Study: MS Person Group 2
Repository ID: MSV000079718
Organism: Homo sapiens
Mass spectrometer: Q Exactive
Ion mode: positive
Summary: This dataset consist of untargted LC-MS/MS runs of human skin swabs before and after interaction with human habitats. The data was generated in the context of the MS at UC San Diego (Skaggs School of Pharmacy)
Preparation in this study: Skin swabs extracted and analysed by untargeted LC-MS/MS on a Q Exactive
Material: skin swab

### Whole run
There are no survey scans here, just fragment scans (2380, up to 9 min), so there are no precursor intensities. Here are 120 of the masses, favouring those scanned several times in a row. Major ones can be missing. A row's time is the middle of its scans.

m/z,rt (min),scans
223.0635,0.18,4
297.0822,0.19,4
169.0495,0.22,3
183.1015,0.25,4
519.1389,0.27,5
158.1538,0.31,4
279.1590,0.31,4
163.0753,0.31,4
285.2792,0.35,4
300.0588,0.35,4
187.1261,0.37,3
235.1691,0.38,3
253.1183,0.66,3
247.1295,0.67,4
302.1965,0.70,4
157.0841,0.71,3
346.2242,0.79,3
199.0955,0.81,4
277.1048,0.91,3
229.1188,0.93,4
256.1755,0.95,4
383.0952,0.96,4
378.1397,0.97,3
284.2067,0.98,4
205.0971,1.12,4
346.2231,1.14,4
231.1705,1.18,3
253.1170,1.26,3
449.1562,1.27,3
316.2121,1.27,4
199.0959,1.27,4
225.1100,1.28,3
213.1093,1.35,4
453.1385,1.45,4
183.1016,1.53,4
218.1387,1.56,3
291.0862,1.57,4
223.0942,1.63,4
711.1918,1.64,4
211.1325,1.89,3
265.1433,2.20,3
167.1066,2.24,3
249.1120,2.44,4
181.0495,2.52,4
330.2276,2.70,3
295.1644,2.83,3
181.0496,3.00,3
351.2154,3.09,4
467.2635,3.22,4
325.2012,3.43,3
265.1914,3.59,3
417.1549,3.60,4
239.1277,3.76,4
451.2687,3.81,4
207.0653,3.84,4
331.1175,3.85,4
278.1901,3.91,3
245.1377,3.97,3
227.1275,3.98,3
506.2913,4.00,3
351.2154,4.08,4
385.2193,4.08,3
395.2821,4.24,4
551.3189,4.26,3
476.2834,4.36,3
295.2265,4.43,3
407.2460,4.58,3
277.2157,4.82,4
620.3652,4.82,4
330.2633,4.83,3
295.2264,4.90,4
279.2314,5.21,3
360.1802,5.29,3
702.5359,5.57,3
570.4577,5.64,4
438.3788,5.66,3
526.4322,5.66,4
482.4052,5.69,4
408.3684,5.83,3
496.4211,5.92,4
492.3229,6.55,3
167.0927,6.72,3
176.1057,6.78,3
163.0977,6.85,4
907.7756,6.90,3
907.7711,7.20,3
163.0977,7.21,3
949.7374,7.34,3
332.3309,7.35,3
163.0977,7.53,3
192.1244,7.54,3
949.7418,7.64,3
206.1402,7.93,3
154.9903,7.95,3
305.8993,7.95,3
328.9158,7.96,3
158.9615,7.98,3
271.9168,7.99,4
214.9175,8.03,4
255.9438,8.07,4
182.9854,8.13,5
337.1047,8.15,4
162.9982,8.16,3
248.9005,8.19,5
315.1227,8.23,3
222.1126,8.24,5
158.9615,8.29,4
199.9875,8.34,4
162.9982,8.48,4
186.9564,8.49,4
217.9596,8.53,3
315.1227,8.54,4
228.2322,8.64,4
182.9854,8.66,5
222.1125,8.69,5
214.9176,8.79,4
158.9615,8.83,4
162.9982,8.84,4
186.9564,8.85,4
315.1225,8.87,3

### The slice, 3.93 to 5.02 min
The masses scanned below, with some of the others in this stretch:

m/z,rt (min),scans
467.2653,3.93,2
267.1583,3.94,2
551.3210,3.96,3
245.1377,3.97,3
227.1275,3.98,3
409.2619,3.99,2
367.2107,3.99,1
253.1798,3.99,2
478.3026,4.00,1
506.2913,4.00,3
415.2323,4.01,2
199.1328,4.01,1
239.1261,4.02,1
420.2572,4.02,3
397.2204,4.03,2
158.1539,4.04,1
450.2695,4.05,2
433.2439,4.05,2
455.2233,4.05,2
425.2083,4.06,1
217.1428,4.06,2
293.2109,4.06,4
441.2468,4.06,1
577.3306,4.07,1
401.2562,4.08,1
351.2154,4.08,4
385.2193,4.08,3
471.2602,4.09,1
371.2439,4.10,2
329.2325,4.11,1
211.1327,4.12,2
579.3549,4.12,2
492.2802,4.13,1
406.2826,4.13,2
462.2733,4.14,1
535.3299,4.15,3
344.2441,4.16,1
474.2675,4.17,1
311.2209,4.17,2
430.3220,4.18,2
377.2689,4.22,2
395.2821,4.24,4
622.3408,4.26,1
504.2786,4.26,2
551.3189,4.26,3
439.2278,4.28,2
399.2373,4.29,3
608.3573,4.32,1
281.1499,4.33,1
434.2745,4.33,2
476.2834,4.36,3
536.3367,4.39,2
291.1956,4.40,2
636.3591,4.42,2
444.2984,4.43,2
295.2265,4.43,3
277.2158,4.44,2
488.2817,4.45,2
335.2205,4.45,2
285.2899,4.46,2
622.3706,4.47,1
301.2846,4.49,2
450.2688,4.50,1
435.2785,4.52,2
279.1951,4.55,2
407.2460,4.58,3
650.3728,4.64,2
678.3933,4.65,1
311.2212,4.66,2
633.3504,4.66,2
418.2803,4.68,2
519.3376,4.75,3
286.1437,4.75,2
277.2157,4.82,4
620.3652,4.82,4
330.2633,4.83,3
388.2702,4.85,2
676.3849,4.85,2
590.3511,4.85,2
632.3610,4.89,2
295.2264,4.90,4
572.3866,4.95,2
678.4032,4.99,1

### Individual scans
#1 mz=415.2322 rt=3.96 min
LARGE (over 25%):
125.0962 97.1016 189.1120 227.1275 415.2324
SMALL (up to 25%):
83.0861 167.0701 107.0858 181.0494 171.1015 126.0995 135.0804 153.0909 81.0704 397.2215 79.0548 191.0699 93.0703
Composition C21H35O8+; not identified further. Estimated probability 0.94.

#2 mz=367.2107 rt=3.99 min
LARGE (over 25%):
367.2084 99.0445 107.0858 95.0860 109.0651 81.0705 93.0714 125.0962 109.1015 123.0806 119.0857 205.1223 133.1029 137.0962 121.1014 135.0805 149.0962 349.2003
Ranked ion formulas (unconfirmed): C20H31O6+ 0.90. Losses from the precursor: H2O to 349.2003. Small ions: 109.0651 C7H9O+, 107.0858 C8H11+, 99.0445 C5H7O2+, 95.0860 C7H11+, 81.0705 C6H9+.

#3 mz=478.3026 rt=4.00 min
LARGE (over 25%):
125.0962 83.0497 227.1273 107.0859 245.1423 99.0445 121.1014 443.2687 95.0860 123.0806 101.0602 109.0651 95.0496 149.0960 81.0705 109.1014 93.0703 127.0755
Tentative composition C23H44NO9+. A better scan would help confirm this. Estimated probability 0.86.

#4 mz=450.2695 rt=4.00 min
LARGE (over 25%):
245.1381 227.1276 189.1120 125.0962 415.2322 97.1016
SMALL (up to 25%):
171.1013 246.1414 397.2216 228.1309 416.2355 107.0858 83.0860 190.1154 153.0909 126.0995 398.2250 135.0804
Tentative composition C21H40NO9+.

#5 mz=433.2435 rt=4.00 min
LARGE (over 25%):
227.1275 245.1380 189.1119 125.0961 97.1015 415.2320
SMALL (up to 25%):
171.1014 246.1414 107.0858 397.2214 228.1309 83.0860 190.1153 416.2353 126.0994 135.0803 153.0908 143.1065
Fragment formulas: 245.1380 C12H21O5+, 227.1275 C12H19O4+, 189.1119 C9H17O4+. Tentative composition C21H37O9+.

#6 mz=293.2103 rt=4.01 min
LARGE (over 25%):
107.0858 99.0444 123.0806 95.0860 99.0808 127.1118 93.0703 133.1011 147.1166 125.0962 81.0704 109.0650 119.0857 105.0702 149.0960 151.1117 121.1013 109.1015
Composition C18H29O3+; not identified further. Estimated probability 1.00.

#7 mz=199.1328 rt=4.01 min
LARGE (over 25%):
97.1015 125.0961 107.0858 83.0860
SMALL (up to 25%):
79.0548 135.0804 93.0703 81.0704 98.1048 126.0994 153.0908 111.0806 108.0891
Fragment formulas: 107.0858 C8H11+, 97.1015 C7H13+. Composition C11H19O3+; not identified further. Estimated probability 1.00.

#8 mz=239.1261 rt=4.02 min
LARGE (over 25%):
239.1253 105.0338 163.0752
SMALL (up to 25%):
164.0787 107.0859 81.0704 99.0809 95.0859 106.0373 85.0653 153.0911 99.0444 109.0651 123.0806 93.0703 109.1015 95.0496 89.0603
Ion C11H20NaO4+, likely [M+Na]+ of C11H20O4; structure open. This ion alone may not settle the call. Estimated probability 0.88.

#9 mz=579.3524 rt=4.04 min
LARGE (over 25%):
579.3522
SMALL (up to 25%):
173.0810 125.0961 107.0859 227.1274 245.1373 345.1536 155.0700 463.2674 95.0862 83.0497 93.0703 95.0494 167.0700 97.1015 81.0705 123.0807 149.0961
Tentative composition C32H51O9+. A better scan would help confirm this. Estimated probability 0.81.

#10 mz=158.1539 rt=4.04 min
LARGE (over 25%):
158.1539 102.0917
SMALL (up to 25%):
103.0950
Ion C9H20NO+, likely [M+H]+ of C9H19NO; structure open. Estimated probability 0.95.

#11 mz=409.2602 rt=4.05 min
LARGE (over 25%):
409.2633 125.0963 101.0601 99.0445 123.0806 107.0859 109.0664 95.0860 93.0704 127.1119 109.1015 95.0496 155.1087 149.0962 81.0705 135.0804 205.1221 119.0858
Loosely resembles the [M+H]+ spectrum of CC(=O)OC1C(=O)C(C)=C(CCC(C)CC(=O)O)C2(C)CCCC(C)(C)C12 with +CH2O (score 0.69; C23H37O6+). Ranked ion formulas (unconfirmed): C24H33N4O2+ 0.19. Small ions: 107.0859 C8H11+, 101.0601 C5H9O2+, 99.0445 C5H7O2+, 95.0860 C7H11+, 93.0704 C7H9+.

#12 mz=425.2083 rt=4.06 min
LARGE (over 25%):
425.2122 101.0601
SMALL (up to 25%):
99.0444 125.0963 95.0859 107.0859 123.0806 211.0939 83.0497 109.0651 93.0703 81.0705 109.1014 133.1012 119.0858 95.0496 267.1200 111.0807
Small ions: 107.0859 C8H11+, 101.0601 C5H9O2+, 99.0444 C5H7O2+, 95.0859 C7H11+, 83.0497 C5H7O+.

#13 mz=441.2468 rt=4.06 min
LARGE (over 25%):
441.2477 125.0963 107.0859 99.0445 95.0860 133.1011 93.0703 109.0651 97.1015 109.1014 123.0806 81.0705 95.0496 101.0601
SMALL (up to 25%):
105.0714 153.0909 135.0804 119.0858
Ion C21H38NaO8+, likely [M+Na]+ of C21H38O8; structure open. This ion alone may not settle the call. Estimated probability 0.80.

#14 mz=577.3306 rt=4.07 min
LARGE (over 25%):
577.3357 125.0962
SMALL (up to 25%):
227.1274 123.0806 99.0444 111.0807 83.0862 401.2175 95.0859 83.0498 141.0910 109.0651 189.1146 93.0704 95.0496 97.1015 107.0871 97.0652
Small ions: 111.0807 C7H11O+, 99.0444 C5H7O2+, 95.0859 C7H11+, 83.0862 C6H11+, 83.0498 C5H7O+.

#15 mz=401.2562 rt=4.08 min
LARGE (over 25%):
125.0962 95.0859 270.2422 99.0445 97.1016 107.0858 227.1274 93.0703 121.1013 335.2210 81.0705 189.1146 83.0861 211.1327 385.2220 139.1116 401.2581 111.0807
Small ions: 107.0858 C8H11+, 99.0445 C5H7O2+, 97.1016 C7H13+, 95.0859 C7H11+, 93.0703 C7H9+.

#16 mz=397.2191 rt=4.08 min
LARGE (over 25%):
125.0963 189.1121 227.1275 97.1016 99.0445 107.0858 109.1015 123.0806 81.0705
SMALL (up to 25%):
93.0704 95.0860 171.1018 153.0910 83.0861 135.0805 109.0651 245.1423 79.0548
Tentative composition C19H34NaO7+. This ion alone may not settle the call. Estimated probability 0.87.

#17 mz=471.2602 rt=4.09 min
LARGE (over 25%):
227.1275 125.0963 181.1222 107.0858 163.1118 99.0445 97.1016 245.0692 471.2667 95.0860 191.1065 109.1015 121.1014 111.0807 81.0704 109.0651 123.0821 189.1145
Fragments: 227.1275 C12H19O4+, 181.1222 C11H17O2+, 107.0858 C8H11+. Tentative composition C24H39O9+. Estimated probability 0.88.

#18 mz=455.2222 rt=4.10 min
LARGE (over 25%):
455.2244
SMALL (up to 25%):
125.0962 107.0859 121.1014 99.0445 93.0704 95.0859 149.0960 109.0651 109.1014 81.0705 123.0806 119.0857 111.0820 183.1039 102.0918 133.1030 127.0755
Tentative composition C21H36NaO9+.

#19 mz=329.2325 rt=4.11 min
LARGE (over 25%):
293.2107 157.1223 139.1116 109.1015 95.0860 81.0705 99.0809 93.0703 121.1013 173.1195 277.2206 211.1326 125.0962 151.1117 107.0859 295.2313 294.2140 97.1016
Ion C18H33O5+, likely [M+H]+ of C18H32O5; structure open. Estimated probability 0.82.

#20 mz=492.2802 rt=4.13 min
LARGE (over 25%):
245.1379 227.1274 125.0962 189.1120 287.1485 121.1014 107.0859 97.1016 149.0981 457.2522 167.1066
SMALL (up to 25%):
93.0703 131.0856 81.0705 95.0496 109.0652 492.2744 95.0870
Ranked ion formulas (unconfirmed): C23H42NO10+ 0.77. The first would be C23H38O10 as [M+NH4]+. Small ions: 131.0856 C10H11+, 121.1014 C9H13+, 107.0859 C8H11+, 97.1016 C7H13+, 93.0703 C7H9+.

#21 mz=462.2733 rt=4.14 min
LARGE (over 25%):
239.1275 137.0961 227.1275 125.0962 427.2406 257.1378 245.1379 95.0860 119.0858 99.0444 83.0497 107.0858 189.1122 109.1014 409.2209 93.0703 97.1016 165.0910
Small ions: 137.0961 C9H13O+, 119.0858 C9H11+, 99.0444 C5H7O2+, 95.0860 C7H11+, 83.0497 C5H7O+.

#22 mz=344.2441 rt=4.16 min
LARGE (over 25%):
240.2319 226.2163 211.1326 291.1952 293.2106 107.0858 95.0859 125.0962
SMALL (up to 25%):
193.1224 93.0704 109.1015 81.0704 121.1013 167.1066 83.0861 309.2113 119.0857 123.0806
Tentative composition C18H34NO5+. Estimated probability 0.77.

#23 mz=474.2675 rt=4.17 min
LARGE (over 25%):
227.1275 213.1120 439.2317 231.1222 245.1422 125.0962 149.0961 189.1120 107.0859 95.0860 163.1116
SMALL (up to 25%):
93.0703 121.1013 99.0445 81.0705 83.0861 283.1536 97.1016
Ranked ion formulas (unconfirmed): C23H40NO9+ 0.16. Losses from the precursor: H2O + NH3 to 439.2317. Small ions: 121.1013 C9H13+, 107.0859 C8H11+, 99.0445 C5H7O2+, 95.0860 C7H11+, 93.0703 C7H9+.

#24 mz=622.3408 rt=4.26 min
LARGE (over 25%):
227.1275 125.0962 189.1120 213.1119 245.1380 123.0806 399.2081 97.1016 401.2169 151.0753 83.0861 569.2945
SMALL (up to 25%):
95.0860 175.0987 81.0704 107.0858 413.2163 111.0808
Small ions: 107.0858 C8H11+, 97.1016 C7H13+, 95.0860 C7H11+, 83.0861 C6H11+, 81.0704 C6H9+.

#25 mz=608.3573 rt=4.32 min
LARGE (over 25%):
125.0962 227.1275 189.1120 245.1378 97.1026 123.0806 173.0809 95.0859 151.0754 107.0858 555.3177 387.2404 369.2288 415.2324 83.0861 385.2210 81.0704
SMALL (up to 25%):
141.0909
Ranked ion formulas (unconfirmed): C36H50NO7+ 0.49. Small ions: 107.0858 C8H11+, 95.0859 C7H11+, 83.0861 C6H11+, 81.0704 C6H9+.

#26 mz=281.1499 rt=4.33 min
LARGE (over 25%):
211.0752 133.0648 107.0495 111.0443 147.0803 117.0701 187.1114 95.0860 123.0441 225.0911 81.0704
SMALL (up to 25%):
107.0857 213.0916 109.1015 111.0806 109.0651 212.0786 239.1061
Ranked ion formulas (unconfirmed): C14H21N2O4+ 0.19. Small ions: 123.0441 C7H7O2+, 117.0701 C9H9+, 111.0443 C6H7O2+, 107.0495 C7H7O+, 95.0860 C7H11+.

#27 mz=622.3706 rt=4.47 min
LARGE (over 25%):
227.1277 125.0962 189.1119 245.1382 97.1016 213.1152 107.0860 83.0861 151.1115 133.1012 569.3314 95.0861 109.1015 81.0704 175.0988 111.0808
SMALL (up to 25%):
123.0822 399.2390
Ranked ion formulas (unconfirmed): C30H57NO10P+ 0.24. Small ions: 133.1012 C10H13+, 107.0860 C8H11+, 97.1016 C7H13+, 95.0861 C7H11+, 83.0861 C6H11+.

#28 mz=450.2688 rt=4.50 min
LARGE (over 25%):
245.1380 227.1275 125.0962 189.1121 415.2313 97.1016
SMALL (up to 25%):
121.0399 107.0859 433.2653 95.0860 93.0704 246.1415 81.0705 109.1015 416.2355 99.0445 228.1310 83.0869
Tentative composition C21H40NO9+.

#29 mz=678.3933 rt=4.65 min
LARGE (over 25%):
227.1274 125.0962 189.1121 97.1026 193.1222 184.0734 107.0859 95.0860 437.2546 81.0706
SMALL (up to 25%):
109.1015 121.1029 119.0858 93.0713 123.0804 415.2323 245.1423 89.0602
Small ions: 119.0858 C9H11+, 109.1015 C8H13+, 107.0859 C8H11+, 95.0860 C7H11+, 81.0706 C6H9+.

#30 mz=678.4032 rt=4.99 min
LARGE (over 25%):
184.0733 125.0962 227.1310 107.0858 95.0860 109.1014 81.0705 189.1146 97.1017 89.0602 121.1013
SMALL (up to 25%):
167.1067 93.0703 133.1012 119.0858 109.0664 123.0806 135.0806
Small ions: 109.1014 C8H13+, 107.0858 C8H11+, 97.1017 C7H13+, 95.0860 C7H11+, 81.0705 C6H9+.

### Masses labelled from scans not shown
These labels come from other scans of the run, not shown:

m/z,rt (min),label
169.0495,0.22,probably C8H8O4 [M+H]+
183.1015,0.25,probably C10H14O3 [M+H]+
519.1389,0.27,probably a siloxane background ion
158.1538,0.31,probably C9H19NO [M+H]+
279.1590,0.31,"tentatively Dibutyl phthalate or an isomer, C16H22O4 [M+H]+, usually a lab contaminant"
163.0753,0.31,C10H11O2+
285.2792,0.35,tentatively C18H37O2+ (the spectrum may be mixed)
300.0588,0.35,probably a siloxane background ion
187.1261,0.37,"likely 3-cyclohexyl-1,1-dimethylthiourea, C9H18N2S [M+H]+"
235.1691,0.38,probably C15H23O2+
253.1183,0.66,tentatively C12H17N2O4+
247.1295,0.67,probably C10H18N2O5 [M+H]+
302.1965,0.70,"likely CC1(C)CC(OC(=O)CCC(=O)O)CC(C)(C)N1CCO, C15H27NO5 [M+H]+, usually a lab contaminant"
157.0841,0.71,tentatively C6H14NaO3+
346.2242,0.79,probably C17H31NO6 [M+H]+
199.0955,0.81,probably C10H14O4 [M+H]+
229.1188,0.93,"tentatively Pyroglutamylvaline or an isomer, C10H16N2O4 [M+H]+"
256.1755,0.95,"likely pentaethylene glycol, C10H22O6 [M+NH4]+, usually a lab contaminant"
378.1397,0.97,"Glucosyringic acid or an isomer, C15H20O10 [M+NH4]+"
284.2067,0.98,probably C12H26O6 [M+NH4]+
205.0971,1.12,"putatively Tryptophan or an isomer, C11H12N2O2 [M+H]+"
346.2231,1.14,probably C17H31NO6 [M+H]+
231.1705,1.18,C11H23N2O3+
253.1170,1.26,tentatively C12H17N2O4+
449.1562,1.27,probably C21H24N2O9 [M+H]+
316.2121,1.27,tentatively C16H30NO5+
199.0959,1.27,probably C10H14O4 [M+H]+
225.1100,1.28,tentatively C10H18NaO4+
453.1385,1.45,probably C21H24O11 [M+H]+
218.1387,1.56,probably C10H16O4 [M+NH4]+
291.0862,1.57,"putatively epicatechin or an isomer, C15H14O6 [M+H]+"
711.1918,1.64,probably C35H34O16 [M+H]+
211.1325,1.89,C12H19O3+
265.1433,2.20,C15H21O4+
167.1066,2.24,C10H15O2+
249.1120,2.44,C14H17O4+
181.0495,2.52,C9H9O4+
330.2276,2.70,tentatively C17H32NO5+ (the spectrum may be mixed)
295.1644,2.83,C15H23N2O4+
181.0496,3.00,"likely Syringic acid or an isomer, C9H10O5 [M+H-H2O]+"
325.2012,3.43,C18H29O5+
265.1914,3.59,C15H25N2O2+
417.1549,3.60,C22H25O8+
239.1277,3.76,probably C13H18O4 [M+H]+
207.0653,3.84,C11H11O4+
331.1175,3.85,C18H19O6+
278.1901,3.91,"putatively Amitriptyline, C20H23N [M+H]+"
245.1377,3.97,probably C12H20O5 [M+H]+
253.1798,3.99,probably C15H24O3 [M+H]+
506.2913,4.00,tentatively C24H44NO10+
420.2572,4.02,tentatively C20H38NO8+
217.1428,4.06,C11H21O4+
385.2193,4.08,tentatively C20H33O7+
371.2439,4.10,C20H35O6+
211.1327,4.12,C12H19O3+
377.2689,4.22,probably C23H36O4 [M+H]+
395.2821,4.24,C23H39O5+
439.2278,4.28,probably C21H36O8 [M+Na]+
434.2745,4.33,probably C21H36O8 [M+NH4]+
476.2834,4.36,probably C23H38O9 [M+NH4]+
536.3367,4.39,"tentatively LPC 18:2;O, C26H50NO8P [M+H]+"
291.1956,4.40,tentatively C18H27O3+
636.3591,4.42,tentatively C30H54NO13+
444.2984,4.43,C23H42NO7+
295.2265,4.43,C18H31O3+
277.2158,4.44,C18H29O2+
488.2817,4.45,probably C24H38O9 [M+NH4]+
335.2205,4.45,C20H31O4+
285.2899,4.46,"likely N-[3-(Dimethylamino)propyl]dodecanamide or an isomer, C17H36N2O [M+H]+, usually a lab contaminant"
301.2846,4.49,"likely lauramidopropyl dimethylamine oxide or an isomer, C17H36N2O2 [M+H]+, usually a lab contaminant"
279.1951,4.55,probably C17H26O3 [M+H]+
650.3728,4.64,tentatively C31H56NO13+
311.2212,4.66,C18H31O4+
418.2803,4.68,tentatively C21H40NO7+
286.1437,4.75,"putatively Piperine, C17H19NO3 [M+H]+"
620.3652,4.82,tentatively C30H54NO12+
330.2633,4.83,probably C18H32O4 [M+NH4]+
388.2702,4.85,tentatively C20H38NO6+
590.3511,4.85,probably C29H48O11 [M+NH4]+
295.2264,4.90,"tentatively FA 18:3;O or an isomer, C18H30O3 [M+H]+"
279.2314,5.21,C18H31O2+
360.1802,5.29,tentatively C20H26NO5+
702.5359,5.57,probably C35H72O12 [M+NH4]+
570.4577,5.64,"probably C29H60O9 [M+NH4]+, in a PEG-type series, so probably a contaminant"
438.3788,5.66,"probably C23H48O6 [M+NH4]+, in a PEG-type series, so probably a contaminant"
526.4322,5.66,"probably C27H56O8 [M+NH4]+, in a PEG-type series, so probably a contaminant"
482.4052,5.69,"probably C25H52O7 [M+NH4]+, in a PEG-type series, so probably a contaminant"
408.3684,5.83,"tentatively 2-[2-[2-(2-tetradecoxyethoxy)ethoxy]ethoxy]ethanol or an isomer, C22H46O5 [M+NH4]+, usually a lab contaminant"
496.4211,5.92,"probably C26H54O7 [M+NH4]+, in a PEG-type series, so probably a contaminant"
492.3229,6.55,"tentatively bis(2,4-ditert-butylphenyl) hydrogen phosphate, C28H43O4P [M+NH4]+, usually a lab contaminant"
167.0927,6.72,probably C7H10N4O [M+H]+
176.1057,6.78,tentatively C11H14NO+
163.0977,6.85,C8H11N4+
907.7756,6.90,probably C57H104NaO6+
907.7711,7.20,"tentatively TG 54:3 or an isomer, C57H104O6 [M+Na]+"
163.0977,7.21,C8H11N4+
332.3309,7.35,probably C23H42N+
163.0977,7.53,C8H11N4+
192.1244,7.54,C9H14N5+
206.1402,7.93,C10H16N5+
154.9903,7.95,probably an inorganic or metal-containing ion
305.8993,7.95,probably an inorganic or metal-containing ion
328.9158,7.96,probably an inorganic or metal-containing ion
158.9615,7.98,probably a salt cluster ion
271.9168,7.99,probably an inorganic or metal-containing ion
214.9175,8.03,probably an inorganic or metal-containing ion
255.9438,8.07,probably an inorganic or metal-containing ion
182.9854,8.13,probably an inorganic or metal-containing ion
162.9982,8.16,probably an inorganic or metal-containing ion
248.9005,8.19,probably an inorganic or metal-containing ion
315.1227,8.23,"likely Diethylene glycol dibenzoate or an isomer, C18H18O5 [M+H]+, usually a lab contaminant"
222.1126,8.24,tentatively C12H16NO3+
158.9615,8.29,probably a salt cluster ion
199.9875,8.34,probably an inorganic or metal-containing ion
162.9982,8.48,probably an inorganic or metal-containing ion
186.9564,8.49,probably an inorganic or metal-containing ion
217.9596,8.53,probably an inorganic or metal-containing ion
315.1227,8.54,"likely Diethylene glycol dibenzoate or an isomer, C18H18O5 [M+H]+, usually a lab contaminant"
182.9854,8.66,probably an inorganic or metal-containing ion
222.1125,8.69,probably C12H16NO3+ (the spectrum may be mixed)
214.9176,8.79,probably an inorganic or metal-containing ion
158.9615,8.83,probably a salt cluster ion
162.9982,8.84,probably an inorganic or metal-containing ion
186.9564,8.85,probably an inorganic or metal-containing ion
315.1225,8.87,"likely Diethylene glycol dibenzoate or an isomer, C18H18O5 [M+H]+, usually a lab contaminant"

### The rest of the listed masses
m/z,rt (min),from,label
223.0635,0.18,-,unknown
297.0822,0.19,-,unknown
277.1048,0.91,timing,"probably [M+K]+ of the molecule that gives 256.1755 (likely pentaethylene glycol), usually a lab contaminant"
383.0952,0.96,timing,probably [M+Na]+ of the molecule that gives 378.1397 (Glucosyringic acid or an isomer)
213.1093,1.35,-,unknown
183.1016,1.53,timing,probably [M+H-H2O]+ of the molecule that gives 218.1387 (C10H16O4)
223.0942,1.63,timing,probably [M+Na]+ of the molecule that gives 218.1387 (C10H16O4)
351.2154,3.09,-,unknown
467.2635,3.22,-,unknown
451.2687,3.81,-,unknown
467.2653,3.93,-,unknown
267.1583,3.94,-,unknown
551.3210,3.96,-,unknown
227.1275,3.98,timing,probably [M+H-H2O]+ of the molecule that gives 245.1377 (C12H20O5)
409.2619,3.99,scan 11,unknown
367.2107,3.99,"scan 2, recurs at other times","unknown (perhaps background, or a peak's tail)"
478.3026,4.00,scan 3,tentatively C23H44NO9+
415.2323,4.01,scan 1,C21H35O8+
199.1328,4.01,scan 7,C11H19O3+
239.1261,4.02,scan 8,probably C11H20O4 [M+Na]+
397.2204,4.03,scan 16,tentatively C19H34NaO7+
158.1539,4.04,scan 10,probably C9H19NO [M+H]+
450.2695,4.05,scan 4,tentatively C21H40NO9+
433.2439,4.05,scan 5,tentatively C21H37O9+
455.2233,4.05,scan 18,tentatively C21H36NaO9+
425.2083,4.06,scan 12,unknown
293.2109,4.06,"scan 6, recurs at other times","C18H29O3+ (perhaps background, or a peak's tail)"
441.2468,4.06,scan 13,probably C21H38O8 [M+Na]+
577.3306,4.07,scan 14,unknown
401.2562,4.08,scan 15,unknown
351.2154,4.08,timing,probably [M+Na]+ of the molecule that gives 329.2325 (C18H32O5)
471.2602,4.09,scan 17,tentatively C24H39O9+
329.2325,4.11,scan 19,probably C18H32O5 [M+H]+
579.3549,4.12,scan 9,tentatively C32H51O9+
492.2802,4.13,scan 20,unknown
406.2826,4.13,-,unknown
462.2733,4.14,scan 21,unknown
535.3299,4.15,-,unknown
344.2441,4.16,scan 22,tentatively C18H34NO5+
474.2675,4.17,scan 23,unknown
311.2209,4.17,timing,probably [M+H-H2O]+ of the molecule that gives 329.2325 (C18H32O5)
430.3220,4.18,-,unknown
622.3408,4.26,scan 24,unknown
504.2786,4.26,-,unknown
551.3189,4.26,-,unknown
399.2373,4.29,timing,probably [M+H-H2O]+ of the molecule that gives 434.2745 (C21H36O8)
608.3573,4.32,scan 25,unknown
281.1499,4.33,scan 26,unknown
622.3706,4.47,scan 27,unknown
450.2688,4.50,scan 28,tentatively C21H40NO9+
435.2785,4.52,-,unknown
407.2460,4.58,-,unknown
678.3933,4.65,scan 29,unknown
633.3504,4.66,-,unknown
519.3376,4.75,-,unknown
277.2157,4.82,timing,probably [M+H-H2O]+ of the molecule that gives 295.2264 (tentatively FA 18:3;O or an isomer)
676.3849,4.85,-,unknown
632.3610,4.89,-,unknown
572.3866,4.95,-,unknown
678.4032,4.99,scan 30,unknown
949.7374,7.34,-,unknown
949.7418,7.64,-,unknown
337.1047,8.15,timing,"probably [M+Na]+ of the molecule that gives 315.1227 (likely Diethylene glycol dibenzoate or an isomer), usually a lab contaminant"
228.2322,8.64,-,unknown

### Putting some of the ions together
- At 0.95 min, 2 masses probably come from one molecule, likely pentaethylene glycol (C10H22O6), usually a lab contaminant: 256.1755 [M+NH4]+ and 277.1048 [M+K]+.
- At 0.97 min, 2 masses probably come from one molecule, Glucosyringic acid or an isomer (C15H20O10): 378.1397 [M+NH4]+ and 383.0952 [M+Na]+.
- At 1.56 min, 3 masses probably come from one molecule, C10H16O4: 218.1387 [M+NH4]+, 223.0942 [M+Na]+ and 183.1016 [M+H-H2O]+.
- At 3.97 min, 2 masses probably come from one molecule, C12H20O5: 245.1377 [M+H]+ and 227.1275 [M+H-H2O]+.
- At 4.11 min, 3 masses probably come from one molecule, C18H32O5: 329.2325 [M+H]+, 351.2154 [M+Na]+ and 311.2209 [M+H-H2O]+.
- At 4.33 min, 2 masses probably come from one molecule, C21H36O8: 434.2745 [M+NH4]+ and 399.2373 [M+H-H2O]+.
- At 4.90 min, 2 masses probably come from one molecule, tentatively FA 18:3;O or an isomer (C18H30O3): 295.2264 [M+H]+ and 277.2157 [M+H-H2O]+.
- At 8.23 min, 2 masses probably come from one molecule, likely Diethylene glycol dibenzoate or an isomer (C18H18O5), usually a lab contaminant: 315.1227 [M+H]+ and 337.1047 [M+Na]+.